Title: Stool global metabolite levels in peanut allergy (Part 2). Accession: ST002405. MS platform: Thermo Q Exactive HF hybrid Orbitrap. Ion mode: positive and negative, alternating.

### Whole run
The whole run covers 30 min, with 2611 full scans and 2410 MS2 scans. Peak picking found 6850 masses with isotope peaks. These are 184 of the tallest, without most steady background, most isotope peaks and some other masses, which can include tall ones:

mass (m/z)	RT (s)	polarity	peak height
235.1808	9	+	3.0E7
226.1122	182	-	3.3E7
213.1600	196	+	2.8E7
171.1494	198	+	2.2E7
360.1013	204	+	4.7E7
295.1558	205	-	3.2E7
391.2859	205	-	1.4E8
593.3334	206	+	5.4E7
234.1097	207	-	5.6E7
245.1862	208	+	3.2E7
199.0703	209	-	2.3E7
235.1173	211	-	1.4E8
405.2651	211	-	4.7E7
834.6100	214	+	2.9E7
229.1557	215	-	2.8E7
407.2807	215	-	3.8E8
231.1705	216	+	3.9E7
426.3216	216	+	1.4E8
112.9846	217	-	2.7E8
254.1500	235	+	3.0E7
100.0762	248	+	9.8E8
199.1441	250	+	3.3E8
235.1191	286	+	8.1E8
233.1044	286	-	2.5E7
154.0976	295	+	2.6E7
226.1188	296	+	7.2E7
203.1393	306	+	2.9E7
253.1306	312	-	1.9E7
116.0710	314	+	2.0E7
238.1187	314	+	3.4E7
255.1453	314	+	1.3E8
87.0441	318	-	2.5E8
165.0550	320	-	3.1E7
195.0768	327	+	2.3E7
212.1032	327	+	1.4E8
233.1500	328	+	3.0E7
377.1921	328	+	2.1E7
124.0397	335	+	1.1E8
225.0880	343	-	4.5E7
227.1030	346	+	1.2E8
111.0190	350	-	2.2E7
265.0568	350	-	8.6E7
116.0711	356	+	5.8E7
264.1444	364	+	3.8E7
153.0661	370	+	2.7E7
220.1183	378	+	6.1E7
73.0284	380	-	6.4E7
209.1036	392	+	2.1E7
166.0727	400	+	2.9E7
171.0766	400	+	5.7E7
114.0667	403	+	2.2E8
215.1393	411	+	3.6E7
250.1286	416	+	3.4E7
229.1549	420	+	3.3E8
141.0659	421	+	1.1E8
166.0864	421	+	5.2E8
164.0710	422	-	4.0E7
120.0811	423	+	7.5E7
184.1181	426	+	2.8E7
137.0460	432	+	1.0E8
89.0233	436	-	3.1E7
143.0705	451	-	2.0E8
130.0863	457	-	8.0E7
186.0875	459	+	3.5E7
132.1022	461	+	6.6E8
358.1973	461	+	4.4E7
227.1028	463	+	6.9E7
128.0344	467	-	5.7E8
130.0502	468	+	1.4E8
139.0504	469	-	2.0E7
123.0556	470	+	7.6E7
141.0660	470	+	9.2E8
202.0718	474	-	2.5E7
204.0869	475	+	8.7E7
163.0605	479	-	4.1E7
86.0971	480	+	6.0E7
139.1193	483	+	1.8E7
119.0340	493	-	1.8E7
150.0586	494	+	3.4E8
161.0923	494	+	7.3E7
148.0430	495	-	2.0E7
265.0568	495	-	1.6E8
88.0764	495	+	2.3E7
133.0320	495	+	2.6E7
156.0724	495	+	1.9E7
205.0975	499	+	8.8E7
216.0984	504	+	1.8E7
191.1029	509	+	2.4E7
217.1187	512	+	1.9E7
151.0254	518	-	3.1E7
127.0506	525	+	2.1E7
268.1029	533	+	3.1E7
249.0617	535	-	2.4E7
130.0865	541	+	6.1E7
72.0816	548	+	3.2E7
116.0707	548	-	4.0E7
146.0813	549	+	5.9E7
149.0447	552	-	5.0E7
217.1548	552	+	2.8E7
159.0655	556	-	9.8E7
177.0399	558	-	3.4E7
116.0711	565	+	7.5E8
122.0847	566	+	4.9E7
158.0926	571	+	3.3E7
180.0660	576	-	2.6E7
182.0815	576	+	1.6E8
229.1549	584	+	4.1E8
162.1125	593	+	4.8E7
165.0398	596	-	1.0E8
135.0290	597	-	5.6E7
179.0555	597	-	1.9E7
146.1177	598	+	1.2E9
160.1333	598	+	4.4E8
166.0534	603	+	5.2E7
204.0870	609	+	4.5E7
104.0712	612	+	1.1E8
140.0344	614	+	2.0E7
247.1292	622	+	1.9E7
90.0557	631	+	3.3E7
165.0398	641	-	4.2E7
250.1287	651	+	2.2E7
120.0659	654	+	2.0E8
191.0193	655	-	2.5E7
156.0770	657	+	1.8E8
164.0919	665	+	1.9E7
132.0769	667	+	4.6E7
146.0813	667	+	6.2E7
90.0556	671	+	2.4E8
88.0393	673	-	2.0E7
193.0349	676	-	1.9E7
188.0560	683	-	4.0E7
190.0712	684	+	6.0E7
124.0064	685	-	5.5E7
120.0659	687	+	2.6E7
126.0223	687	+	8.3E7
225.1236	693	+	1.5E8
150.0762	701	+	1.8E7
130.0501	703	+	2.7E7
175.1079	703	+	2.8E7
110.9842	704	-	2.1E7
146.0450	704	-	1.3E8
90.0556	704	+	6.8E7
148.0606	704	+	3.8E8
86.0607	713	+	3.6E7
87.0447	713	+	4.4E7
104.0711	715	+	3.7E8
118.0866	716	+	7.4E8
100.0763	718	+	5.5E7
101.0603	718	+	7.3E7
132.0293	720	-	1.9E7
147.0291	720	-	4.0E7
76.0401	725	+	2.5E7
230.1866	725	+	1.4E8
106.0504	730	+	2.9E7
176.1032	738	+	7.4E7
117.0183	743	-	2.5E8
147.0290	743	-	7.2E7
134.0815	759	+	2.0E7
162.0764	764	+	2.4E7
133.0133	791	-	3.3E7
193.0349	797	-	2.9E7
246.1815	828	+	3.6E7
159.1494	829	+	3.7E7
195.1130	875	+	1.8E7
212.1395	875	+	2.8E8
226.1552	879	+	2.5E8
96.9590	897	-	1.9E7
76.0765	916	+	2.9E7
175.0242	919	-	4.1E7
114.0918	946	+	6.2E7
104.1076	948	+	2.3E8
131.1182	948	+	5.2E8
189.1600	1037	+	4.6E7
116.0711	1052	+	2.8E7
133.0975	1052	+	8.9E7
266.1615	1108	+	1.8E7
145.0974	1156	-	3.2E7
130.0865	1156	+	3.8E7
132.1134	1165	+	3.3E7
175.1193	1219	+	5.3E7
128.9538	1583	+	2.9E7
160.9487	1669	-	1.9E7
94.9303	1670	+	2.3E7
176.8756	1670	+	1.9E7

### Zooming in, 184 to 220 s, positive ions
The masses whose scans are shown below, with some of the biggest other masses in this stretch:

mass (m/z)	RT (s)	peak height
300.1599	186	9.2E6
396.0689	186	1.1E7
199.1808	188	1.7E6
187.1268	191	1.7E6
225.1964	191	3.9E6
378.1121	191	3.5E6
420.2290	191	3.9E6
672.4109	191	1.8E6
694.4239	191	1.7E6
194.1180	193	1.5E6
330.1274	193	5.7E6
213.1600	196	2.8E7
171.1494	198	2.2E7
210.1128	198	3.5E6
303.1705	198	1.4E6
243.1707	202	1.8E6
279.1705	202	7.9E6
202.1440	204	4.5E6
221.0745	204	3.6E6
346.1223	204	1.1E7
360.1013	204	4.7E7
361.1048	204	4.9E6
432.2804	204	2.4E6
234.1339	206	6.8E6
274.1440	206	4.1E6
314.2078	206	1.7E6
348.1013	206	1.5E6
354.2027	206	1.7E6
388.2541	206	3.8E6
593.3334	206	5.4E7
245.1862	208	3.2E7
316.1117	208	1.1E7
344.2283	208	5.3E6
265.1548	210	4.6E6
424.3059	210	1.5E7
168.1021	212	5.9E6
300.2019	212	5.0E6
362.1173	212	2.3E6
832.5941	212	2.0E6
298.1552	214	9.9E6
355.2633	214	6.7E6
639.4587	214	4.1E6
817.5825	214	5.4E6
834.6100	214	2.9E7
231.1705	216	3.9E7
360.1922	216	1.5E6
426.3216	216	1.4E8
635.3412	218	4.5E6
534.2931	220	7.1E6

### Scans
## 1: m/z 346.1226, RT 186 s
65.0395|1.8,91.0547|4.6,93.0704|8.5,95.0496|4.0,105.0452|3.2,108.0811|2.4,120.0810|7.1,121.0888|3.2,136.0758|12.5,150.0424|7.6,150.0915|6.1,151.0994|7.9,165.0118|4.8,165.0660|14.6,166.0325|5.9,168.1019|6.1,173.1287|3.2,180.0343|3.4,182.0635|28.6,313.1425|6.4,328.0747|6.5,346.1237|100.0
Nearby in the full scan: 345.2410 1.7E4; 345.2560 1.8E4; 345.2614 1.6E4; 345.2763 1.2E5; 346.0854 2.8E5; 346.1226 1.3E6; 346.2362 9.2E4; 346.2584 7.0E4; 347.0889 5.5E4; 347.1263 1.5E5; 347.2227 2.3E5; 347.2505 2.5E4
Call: Ion formula C17H20N3O3S+; adduct and structure open. Class: Benzimidazoles.
Annotated peaks: m/z 346.1237 precursor; m/z 313.1425 C17H19N3O3+•; m/z 182.0635 C9H12NOS+; m/z 168.1019 C9H14NO2+; m/z 166.0325 C8H8NOS+; m/z 165.0660 C8H9N2O2+; m/z 165.0118 C7H5N2OS+; m/z 151.0994 C9H13NO+•; m/z 150.0915 C9H12NO+; m/z 150.0424 C7H6N2O2+•; m/z 136.0758 C8H10NO+; m/z 121.0888 C8H11N+•; m/z 120.0810 C8H10N+; m/z 108.0811 C7H10N+; m/z 105.0452 C6H5N2+; m/z 95.0496 C6H7O+; m/z 93.0704 C7H9+; m/z 91.0547 C7H7+; m/z 65.0395 C5H5+

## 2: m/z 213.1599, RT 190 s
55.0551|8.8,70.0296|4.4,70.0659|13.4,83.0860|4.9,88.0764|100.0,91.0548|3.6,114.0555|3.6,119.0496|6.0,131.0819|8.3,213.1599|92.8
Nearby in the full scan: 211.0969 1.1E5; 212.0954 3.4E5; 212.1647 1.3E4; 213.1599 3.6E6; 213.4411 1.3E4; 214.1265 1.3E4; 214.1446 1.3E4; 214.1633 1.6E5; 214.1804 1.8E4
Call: Ion formula C11H21N2O2+; adduct and structure open. Class: Oxazinanes.
Annotated peaks: m/z 213.1599 precursor; m/z 131.0819 C5H11N2O2+ (C6H10 lost); m/z 88.0764 C4H10NO+; m/z 83.0860 C6H11+; m/z 70.0659 C4H8N+; m/z 70.0296 C3H4NO+; m/z 55.0551 C4H7+

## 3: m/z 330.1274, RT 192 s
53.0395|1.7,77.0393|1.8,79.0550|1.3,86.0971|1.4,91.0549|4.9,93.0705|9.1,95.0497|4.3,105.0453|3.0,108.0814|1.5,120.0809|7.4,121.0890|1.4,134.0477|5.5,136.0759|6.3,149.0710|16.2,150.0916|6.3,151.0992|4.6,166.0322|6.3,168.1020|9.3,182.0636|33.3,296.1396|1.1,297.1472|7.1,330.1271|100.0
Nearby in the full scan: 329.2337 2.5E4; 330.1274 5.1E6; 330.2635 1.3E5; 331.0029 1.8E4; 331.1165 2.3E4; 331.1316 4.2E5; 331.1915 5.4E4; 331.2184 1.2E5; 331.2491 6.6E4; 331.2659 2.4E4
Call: [M+H]+, C17H19N3O2S, COc1ccc2[nH]c(SCc3ncc(C)c(OC)c3C)nc2c1, Ufiprazole [level 2] Isomers are not excluded.
Annotated peaks: m/z 330.1271 precursor; m/z 297.1472 C17H19N3O2+•; m/z 296.1396 C17H18N3O2+ (H2S lost); m/z 182.0636 C9H12NOS+; m/z 168.1020 C9H14NO2+; m/z 166.0322 C8H8NOS+; m/z 151.0992 C9H13NO+•; m/z 150.0916 C9H12NO+; m/z 149.0710 C8H9N2O+; m/z 136.0759 C8H10NO+; m/z 134.0477 C7H6N2O+•; m/z 120.0809 C8H10N+; m/z 108.0814 C7H10N+; m/z 95.0497 C6H7O+; m/z 93.0705 C7H9+; m/z 91.0549 C7H7+; m/z 79.0550 C6H7+; m/z 77.0393 C6H5+ phenyl; m/z 53.0395 C4H5+

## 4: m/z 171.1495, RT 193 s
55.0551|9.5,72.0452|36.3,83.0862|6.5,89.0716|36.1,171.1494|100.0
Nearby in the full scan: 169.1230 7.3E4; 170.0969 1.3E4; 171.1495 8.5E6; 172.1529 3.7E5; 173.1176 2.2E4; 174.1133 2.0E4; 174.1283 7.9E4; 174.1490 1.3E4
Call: C9H19N2O+; most likely C9H18N2O as [M+H]+. No structure assigned.
Possible structures for C9H18N2O [M+H]+ (probability): 3-Cyclohexyl-1,1-dimethylurea, CN(C)C(=O)NC1CCCCC1, p=0.28; something else, p=0.72
Annotated peaks: m/z 171.1494 precursor; m/z 89.0716 C3H9N2O+ (C6H10 lost); m/z 83.0862 C6H11+ (C3H8N2O lost); m/z 72.0452 C3H6NO+ (C6H13N lost); m/z 55.0551 C4H7+

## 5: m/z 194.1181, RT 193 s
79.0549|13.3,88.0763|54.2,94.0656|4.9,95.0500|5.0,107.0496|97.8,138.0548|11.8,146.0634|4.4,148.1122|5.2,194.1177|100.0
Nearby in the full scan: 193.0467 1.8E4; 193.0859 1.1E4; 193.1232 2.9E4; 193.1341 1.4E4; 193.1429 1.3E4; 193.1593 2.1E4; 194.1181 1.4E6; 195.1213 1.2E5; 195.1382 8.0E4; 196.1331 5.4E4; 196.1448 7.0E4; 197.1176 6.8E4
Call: C11H16NO2+; most likely C11H15NO2 as [M+H]+. No structure assigned.
Possible structures for C11H15NO2 [M+H]+ (probability): 2-(morpholin-4-ylmethyl)phenol, Oc1ccccc1CN1CCOCC1, p=0.14; something else, p=0.86
Annotated peaks: m/z 194.1177 precursor; m/z 148.1122 C10H14N+ (CH2O2 lost); m/z 138.0548 C7H8NO2+ (C4H8 lost); m/z 107.0496 C7H7O+ (C4H9NO lost); m/z 95.0500 C6H7O+ (C5H9NO lost); m/z 94.0656 C6H8N+; m/z 88.0763 C4H10NO+; m/z 79.0549 C6H7+

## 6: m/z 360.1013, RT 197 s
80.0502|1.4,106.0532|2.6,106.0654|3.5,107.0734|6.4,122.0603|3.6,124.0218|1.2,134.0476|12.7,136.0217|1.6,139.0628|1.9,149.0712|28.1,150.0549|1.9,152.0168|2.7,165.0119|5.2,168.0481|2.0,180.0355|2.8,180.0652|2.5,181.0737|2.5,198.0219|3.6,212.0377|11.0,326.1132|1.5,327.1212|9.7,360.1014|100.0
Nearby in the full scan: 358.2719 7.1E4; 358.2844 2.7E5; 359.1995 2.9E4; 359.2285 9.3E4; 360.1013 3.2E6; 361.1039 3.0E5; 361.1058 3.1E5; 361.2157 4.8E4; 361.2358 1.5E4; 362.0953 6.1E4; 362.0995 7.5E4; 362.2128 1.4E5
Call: Formula C17H17N3O4S, ion [M+H]+. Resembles Omeprazole sulfide 5-carboxylic acid (COc1ccc2[nH]c(SCc3ncc(C(=O)O)c(OC)c3C)nc2c1) but not peak for peak; possibly an isomer.
Annotated peaks: m/z 360.1014 precursor; m/z 327.1212 C17H17N3O4+•; m/z 326.1132 C17H16N3O4+ (H2S lost); m/z 212.0377 C9H10NO3S+; m/z 180.0652 C9H10NO3+; m/z 168.0481 C8H10NOS+; m/z 165.0119 C7H5N2OS+; m/z 152.0168 C7H6NOS+; m/z 150.0549 C8H8NO2+; m/z 149.0712 C8H9N2O+; m/z 136.0217 C7H6NS+; m/z 134.0476 C7H6N2O+•; m/z 124.0218 C6H6NS+; m/z 122.0603 C7H8NO+; m/z 107.0734 C7H9N+•; m/z 106.0654 C7H8N+; m/z 80.0502 C5H6N+

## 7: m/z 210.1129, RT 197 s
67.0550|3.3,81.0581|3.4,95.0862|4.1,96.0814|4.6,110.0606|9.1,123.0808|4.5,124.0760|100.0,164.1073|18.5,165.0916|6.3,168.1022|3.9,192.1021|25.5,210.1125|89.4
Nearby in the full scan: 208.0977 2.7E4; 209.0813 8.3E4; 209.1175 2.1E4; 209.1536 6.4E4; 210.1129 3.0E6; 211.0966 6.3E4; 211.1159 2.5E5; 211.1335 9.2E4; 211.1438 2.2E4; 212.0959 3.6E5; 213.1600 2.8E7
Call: C11H16NO3+; most likely C11H15NO3 as [M+H]+. No structure assigned.
Annotated peaks: m/z 210.1125 precursor; m/z 192.1021 C11H14NO2+ (H2O lost); m/z 165.0916 C10H13O2+ (CH3NO lost); m/z 164.1073 C10H14NO+ (CH2O2 lost); m/z 124.0760 C7H10NO+ (C4H6O2 lost); m/z 123.0808 C8H11O+ (C3H5NO2 lost); m/z 110.0606 C6H8NO+; m/z 96.0814 C6H10N+; m/z 95.0862 C7H11+

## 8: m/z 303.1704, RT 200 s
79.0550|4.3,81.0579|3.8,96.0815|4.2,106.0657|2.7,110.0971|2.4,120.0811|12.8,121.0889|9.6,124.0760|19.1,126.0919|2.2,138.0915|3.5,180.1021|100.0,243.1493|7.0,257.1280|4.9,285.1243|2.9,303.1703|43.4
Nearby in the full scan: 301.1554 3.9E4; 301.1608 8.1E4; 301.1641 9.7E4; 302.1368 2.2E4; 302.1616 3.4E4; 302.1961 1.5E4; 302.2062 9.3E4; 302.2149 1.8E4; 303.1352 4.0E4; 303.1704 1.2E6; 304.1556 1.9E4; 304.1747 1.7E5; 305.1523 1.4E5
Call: Ion formula C17H23N2O3+; adduct and structure open.
Annotated peaks: m/z 303.1703 precursor; m/z 257.1280 C15H17N2O2+ (C2H6O lost); m/z 243.1493 C15H19N2O+ (C2H4O2 lost); m/z 180.1021 C10H14NO2+; m/z 124.0760 C7H10NO+; m/z 120.0811 C8H10N+; m/z 96.0815 C6H10N+; m/z 79.0550 C6H7+

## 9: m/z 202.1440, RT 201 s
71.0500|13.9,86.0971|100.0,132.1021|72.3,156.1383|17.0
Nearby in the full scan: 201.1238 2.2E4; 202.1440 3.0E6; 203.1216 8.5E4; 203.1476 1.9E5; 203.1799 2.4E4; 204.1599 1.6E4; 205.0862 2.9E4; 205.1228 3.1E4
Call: C10H20NO3+; most likely C10H19NO3 as [M+H]+. No structure assigned. Class: Carboxylic acids and derivatives.
Annotated peaks: m/z 156.1383 C9H18NO+ (CH2O2 lost); m/z 132.1021 C6H14NO2+ (C4H6O lost); m/z 86.0971 C5H12N+; m/z 71.0500 C4H7O+

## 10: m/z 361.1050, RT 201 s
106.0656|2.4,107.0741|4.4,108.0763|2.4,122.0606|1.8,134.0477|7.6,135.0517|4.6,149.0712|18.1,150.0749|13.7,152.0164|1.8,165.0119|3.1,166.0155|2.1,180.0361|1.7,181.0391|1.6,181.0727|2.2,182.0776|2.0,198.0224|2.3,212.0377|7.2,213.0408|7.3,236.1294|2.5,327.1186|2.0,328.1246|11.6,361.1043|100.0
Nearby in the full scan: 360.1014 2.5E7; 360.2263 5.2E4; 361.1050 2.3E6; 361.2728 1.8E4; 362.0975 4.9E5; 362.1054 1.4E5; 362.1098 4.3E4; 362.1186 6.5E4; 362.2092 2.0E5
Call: Tentatively Omeprazole sulfide 5-carboxylic acid, COc1ccc2nc(SCc3ncc(C(=O)O)c(OC)c3C)[nH]c2c1 (C17H17N3O4S, [M+H]+). Class: Benzimidazoles. The selected precursor is its M+1 isotope peak.

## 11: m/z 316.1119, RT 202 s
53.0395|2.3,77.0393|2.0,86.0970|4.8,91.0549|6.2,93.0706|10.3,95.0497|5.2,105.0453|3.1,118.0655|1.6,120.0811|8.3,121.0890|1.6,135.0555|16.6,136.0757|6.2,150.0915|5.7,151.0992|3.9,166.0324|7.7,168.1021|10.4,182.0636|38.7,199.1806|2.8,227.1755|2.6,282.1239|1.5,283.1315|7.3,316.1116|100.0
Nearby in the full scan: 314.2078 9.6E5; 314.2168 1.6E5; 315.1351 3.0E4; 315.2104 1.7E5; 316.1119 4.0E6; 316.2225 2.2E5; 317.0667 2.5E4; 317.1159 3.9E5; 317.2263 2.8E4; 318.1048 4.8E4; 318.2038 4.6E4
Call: [M+H]+ of C16H17N3O2S, probably 5-O-Desmethyl Omeprazole Sulfide, COc1c(C)cnc(CSc2nc3ccc(O)cc3[nH]2)c1C. Class: Benzimidazoles.
Possible structures for C16H17N3O2S [M+H]+ (probability): 5-O-Desmethyl Omeprazole Sulfide, COc1c(C)cnc(CSc2nc3ccc(O)cc3[nH]2)c1C, p=0.74; something else, p=0.26
Annotated peaks: m/z 316.1116 precursor; m/z 283.1315 C16H17N3O2+•; m/z 182.0636 C9H12NOS+; m/z 168.1021 C9H14NO2+; m/z 166.0324 C8H8NOS+; m/z 151.0992 C9H13NO+•; m/z 150.0915 C9H12NO+; m/z 136.0757 C8H10NO+; m/z 135.0555 C7H7N2O+; m/z 120.0811 C8H10N+; m/z 118.0655 C8H8N+; m/z 105.0453 C6H5N2+; m/z 95.0497 C6H7O+; m/z 93.0706 C7H9+; m/z 91.0549 C7H7+; m/z 86.0970 C5H12N+; m/z 77.0393 C6H5+ phenyl; m/z 53.0395 C4H5+

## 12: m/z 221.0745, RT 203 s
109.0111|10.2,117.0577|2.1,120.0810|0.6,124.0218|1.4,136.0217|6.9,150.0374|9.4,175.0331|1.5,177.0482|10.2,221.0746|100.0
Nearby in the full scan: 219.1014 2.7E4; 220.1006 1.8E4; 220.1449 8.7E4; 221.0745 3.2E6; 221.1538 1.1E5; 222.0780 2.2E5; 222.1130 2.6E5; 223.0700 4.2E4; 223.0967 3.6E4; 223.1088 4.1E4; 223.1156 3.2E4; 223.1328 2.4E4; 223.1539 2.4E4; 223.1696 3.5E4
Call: [M+H]+, C11H12N2OS, c1ccc2sc(N3CCOCC3)nc2c1, 2-(4-Morpholinyl)benzothiazole [level 2]. (Organoheterocyclic compounds / Benzothiazoles).
Annotated peaks: m/z 221.0746 precursor; m/z 177.0482 C9H9N2S+ (C2H4O lost); m/z 175.0331 C9H7N2S+ (C2H6O lost); m/z 150.0374 C8H8NS+ (C3H5NO lost); m/z 136.0217 C7H6NS+ (C4H7NO lost); m/z 124.0218 C6H6NS+ (C5H7NO lost); m/z 117.0577 C8H7N+•; m/z 109.0111 C6H5S+

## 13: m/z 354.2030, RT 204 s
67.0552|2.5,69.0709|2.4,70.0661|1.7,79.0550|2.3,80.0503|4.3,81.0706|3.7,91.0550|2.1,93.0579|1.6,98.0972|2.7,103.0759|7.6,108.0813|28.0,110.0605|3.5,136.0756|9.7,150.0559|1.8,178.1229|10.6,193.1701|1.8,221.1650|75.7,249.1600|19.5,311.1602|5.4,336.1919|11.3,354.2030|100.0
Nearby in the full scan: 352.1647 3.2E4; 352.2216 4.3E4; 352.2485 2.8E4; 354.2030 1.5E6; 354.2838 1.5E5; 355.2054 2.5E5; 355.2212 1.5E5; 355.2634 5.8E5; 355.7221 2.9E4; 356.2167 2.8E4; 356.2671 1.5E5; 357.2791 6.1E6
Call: Best ion formula, uncertain: C17H28N3O5+.
Annotated peaks: m/z 354.2030 precursor; m/z 336.1919 C17H26N3O4+ (H2O lost); m/z 311.1602 C15H23N2O5+ (C2H5N lost); m/z 249.1600 C14H21N2O2+; m/z 221.1650 C13H21N2O+; m/z 178.1229 C11H16NO+; m/z 136.0756 C8H10NO+; m/z 110.0605 C6H8NO+; m/z 108.0813 C7H10N+; m/z 103.0759 C5H11O2+; m/z 81.0706 C6H9+; m/z 80.0503 C5H6N+

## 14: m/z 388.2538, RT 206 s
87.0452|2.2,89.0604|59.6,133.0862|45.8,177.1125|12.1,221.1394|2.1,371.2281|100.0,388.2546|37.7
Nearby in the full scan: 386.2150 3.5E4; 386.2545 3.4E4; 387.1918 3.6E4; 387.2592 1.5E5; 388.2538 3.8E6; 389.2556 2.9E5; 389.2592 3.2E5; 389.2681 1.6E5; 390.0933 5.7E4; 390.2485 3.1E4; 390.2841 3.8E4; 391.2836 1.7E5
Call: Octaethylene glycol, OCCOCCOCCOCCOCCOCCOCCOCCO; C16H34O9, [M+NH4]+. No standard was run. Class: Organooxygen compounds.
Possible structures for C16H34O9 [M+NH4]+ (probability): Octaethylene glycol, OCCOCCOCCOCCOCCOCCOCCOCCO, p=0.92; something else, p=0.08
Annotated peaks: m/z 388.2546 precursor; m/z 371.2281 C16H35O9+ (NH3 lost); m/z 177.1125 C8H17O4+; m/z 133.0862 C6H13O3+; m/z 89.0604 C4H9O2+

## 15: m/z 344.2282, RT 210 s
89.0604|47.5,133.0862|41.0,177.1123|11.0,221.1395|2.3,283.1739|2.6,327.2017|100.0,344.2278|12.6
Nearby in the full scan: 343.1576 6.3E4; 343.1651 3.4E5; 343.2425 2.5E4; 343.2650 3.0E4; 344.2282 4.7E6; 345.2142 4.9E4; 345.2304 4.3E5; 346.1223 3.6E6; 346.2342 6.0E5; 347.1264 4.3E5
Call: heptaethylene glycol, OCCOCCOCCOCCOCCOCCOCCO; C14H30O8, [M+NH4]+. No standard was run. Class: Organooxygen compounds.
Possible structures for C14H30O8 [M+NH4]+ (probability): heptaethylene glycol, OCCOCCOCCOCCOCCOCCOCCO, p=0.94; something else, p=0.06
Annotated peaks: m/z 344.2278 precursor; m/z 327.2017 C14H31O8+ (NH3 lost); m/z 177.1123 C8H17O4+; m/z 133.0862 C6H13O3+; m/z 89.0604 C4H9O2+

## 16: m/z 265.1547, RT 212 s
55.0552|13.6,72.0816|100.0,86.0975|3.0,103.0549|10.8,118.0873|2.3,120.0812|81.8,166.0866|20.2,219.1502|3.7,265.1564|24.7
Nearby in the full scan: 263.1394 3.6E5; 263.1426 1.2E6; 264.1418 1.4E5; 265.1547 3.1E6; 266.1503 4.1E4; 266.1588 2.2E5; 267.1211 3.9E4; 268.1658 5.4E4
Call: [M+H]+ of Valylphenylalanine (C14H20N2O3); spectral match. CC(C)C(N)C(=O)NC(Cc1ccccc1)C(=O)O. Class: Organic acids and derivatives / Carboxylic acids and derivatives.
Annotated peaks: m/z 265.1564 precursor; m/z 166.0866 C9H12NO2+ (C5H9NO lost); m/z 120.0812 C8H10N+ phenylalanine immonium; m/z 103.0549 C8H7+; m/z 72.0816 C4H10N+ valine immonium

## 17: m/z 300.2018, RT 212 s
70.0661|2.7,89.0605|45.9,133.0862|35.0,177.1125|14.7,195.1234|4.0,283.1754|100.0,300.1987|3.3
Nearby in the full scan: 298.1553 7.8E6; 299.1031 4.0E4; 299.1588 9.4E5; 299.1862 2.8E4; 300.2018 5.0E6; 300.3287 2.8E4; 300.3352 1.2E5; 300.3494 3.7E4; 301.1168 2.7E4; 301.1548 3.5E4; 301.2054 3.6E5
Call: Hexaethylene glycol, OCCOCCOCCOCCOCCOCCO; C12H26O7, [M+NH4]+. No standard was run.
Possible structures for C12H26O7 [M+NH4]+ (probability): Hexaethylene glycol, OCCOCCOCCOCCOCCOCCO, p=0.93; something else, p=0.07
Annotated peaks: m/z 283.1754 C12H27O7+ (NH3 lost); m/z 133.0862 C6H13O3+; m/z 89.0605 C4H9O2+

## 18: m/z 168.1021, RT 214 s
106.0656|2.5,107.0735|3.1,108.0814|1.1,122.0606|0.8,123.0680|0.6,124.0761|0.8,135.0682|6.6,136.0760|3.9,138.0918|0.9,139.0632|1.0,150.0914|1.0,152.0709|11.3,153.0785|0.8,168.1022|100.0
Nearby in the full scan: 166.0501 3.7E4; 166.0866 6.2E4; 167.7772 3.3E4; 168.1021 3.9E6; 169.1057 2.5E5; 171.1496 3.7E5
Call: C9H14NO2+; most likely C9H13NO2 as [M+H]+. No structure assigned.
Annotated peaks: m/z 168.1022 precursor; m/z 152.0709 C8H10NO2+ (CH4 lost); m/z 150.0914 C9H12NO+ (H2O lost); m/z 138.0918 C8H12NO+ (CH2O lost); m/z 136.0760 C8H10NO+ (CH4O lost); m/z 135.0682 C8H9NO+•; m/z 124.0761 C7H10NO+ (C2H4O lost); m/z 122.0606 C7H8NO+ (C2H6O lost); m/z 108.0814 C7H10N+ (C2H4O2 lost); m/z 107.0735 C7H9N+•; m/z 106.0656 C7H8N+ (C2H6O2 lost)

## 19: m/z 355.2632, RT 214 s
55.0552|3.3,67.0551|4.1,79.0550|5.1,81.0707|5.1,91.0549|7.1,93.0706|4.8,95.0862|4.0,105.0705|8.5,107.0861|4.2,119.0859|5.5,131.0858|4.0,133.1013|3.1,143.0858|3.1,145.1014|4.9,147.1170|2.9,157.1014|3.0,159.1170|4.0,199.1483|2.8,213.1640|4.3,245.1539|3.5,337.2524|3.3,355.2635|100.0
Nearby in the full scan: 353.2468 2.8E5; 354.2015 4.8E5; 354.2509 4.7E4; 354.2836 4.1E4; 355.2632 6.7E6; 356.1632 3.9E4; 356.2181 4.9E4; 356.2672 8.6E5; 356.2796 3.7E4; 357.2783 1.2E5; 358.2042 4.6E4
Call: Ion formula C24H35O2+; adduct and structure open. Class: Steroids and steroid derivatives. Possibly formed in the source.
Annotated peaks: m/z 355.2635 precursor; m/z 337.2524 C24H33O+ (H2O lost); m/z 245.1539 C16H21O2+; m/z 213.1640 C16H21+; m/z 199.1483 C15H19+; m/z 159.1170 C12H15+; m/z 157.1014 C12H13+; m/z 147.1170 C11H15+; m/z 145.1014 C11H13+; m/z 143.0858 C11H11+; m/z 133.1013 C10H13+; m/z 131.0858 C10H11+; m/z 119.0859 C9H11+; m/z 107.0861 C8H11+; m/z 105.0705 C8H9+; m/z 95.0862 C7H11+; m/z 93.0706 C7H9+; m/z 91.0549 C7H7+; m/z 81.0707 C6H9+; m/z 79.0550 C6H7+; m/z 67.0551 C5H7+; m/z 55.0552 C4H7+

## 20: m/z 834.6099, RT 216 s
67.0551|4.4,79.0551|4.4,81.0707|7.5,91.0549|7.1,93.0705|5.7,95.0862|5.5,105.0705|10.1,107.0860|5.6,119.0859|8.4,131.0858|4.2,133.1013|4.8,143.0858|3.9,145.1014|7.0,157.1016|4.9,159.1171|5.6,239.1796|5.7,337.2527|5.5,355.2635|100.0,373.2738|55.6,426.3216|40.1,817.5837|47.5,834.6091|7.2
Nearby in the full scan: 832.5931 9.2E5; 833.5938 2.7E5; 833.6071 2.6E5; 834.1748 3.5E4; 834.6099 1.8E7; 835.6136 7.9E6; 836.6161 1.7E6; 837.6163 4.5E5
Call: Tentatively cholic acid, CC(CCC(=O)O)C1CCC2C3C(O)CC4CC(O)CCC4(C)C3CC(O)C12C (C24H40O5, [2M+NH4]+). Another ion of the same compound would help confirm this.
Annotated peaks: m/z 834.6091 precursor; m/z 817.5837 C48H81O10+ (NH3 lost); m/z 426.3216 C24H44NO5+; m/z 373.2738 C24H37O3+; m/z 355.2635 C24H35O2+; m/z 337.2527 C24H33O+; m/z 239.1796 C18H23+; m/z 159.1171 C12H15+; m/z 157.1016 C12H13+; m/z 145.1014 C11H13+; m/z 133.1013 C10H13+; m/z 131.0858 C10H11+; m/z 119.0859 C9H11+; m/z 107.0860 C8H11+; m/z 105.0705 C8H9+; m/z 95.0862 C7H11+; m/z 93.0705 C7H9+; m/z 91.0549 C7H7+; m/z 81.0707 C6H9+; m/z 79.0551 C6H7+; m/z 67.0551 C5H7+

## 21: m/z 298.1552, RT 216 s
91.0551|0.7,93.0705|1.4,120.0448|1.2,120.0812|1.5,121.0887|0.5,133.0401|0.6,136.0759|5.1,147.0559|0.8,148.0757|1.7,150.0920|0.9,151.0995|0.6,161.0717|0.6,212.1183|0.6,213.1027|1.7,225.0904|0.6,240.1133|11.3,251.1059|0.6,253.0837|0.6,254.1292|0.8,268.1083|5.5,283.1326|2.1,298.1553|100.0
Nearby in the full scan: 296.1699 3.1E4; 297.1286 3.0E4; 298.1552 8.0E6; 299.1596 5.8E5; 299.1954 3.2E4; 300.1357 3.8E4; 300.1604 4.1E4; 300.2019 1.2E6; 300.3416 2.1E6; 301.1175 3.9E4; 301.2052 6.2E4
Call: Best ion formula, uncertain: C17H20N3O2+.
Possible structures for C17H19N3O2 [M+H]+ (probability): COc1ccc2nc(Cc3ncc(C)c(OC)c3C)[nH]c2c1, p=0.07; C=C1C(C)=C(OC)C(C)=CN1c1nc2ccc(OC)cc2[nH]1, p=0.04; something else, p=0.89
Annotated peaks: m/z 298.1553 precursor; m/z 283.1326 C16H17N3O2+•; m/z 268.1083 C15H14N3O2+ (C2H6 lost); m/z 254.1292 C15H16N3O+ (C2H4O lost); m/z 240.1133 C14H14N3O+ (C3H6O lost); m/z 213.1027 C13H13N2O+ (C4H7NO lost); m/z 212.1183 C13H14N3+ (C4H6O2 lost); m/z 161.0717 C9H9N2O+; m/z 150.0920 C9H12NO+; m/z 148.0757 C9H10NO+; m/z 147.0559 C8H7N2O+; m/z 136.0759 C8H10NO+; m/z 133.0401 C7H5N2O+; m/z 120.0812 C8H10N+; m/z 120.0448 C7H6NO+; m/z 93.0705 C7H9+; m/z 91.0551 C7H7+

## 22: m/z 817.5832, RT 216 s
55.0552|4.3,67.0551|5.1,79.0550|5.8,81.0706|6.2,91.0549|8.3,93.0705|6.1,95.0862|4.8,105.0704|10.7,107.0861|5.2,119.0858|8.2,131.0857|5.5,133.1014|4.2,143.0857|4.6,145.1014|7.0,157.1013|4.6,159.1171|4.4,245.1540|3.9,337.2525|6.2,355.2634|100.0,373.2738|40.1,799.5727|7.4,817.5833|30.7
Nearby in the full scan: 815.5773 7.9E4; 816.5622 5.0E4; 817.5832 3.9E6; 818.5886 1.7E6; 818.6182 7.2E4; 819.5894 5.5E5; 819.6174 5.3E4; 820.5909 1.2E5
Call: Appears at about the same time as scan 20, and together they fit one molecule, C24H40O5, as [2M+NH4]+ there and [2M+H]+ here. The ion is then C48H81O10+.
Annotated peaks: m/z 817.5833 precursor; m/z 799.5727 C48H79O9+ (H2O lost); m/z 373.2738 C24H37O3+; m/z 355.2634 C24H35O2+; m/z 337.2525 C24H33O+; m/z 159.1171 C12H15+; m/z 157.1013 C12H13+; m/z 145.1014 C11H13+; m/z 143.0857 C11H11+; m/z 133.1014 C10H13+; m/z 131.0857 C10H11+; m/z 119.0858 C9H11+; m/z 107.0861 C8H11+; m/z 105.0704 C8H9+; m/z 95.0862 C7H11+; m/z 93.0705 C7H9+; m/z 91.0549 C7H7+; m/z 81.0706 C6H9+; m/z 79.0550 C6H7+; m/z 67.0551 C5H7+; m/z 55.0552 C4H7+

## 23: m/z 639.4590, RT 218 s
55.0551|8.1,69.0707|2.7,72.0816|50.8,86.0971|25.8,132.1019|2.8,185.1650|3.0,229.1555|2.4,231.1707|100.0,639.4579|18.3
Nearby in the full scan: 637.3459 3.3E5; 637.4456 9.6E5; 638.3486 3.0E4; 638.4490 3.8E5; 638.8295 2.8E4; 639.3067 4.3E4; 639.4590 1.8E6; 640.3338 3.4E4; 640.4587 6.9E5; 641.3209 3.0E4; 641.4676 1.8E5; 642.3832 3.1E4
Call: Candidate ion formulas, none certain: C35H63N2O8+, score 0.55. If C35H63N2O8+: assigned ions: 231.1707 C11H23N2O3+, 86.0971 C5H12N+, 72.0816 C4H10N+, 55.0551 C4H7+.

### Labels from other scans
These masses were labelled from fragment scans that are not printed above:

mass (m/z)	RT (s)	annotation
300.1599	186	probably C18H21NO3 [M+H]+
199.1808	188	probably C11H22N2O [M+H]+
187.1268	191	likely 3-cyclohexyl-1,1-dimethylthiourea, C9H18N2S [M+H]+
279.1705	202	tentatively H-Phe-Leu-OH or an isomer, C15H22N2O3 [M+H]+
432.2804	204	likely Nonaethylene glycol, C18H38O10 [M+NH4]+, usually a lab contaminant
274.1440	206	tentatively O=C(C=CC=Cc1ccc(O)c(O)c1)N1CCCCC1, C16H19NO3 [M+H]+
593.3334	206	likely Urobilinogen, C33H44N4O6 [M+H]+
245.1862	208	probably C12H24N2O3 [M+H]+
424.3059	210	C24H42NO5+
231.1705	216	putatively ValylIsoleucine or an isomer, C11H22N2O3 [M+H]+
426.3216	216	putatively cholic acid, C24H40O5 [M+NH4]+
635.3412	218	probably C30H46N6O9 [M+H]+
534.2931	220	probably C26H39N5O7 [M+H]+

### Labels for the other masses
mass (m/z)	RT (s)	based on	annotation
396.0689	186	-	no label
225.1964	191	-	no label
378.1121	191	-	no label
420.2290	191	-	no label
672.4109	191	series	likely a PEG-type polymer or detergent, in a series with steps of C2H4O
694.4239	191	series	likely a PEG-type polymer or detergent, in a series with steps of C2H4O
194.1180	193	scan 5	probably C11H15NO2 [M+H]+
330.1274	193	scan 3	putatively Ufiprazole, C17H19N3O2S [M+H]+
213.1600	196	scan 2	C11H21N2O2+
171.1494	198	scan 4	probably C9H18N2O [M+H]+
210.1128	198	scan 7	probably C11H15NO3 [M+H]+
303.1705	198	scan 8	C17H23N2O3+
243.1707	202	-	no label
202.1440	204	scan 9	probably C10H19NO3 [M+H]+
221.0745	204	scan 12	putatively 2-(4-Morpholinyl)benzothiazole, C11H12N2OS [M+H]+, usually a lab contaminant
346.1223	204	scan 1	C17H20N3O3S+
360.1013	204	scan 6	tentatively Omeprazole sulfide 5-carboxylic acid or an isomer, C17H17N3O4S [M+H]+
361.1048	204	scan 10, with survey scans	probably an isotope peak of 360.1013
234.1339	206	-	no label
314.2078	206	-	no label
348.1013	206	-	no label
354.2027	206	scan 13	tentatively C17H28N3O5+
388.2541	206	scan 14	Octaethylene glycol, C16H34O9 [M+NH4]+, usually a lab contaminant
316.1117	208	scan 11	likely 5-O-Desmethyl Omeprazole Sulfide, C16H17N3O2S [M+H]+
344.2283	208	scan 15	heptaethylene glycol, C14H30O8 [M+NH4]+, usually a lab contaminant
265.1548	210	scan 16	putatively Valylphenylalanine, C14H20N2O3 [M+H]+
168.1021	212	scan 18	probably C9H13NO2 [M+H]+
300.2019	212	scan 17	Hexaethylene glycol, C12H26O7 [M+NH4]+, usually a lab contaminant
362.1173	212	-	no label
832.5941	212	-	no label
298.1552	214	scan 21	tentatively C17H20N3O2+
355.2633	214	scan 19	C24H35O2+
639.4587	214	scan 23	no label
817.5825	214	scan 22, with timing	probably [2M+H]+ of the molecule that gives 426.3216 (putatively cholic acid)
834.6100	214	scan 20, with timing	probably [2M+NH4]+ of the molecule that gives 426.3216 (putatively cholic acid)
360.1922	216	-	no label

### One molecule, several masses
- At 216 s, 3 masses probably come from one molecule, putatively cholic acid (C24H40O5): 426.3216 [M+NH4]+, 817.5825 [2M+H]+ and 834.6100 [2M+NH4]+.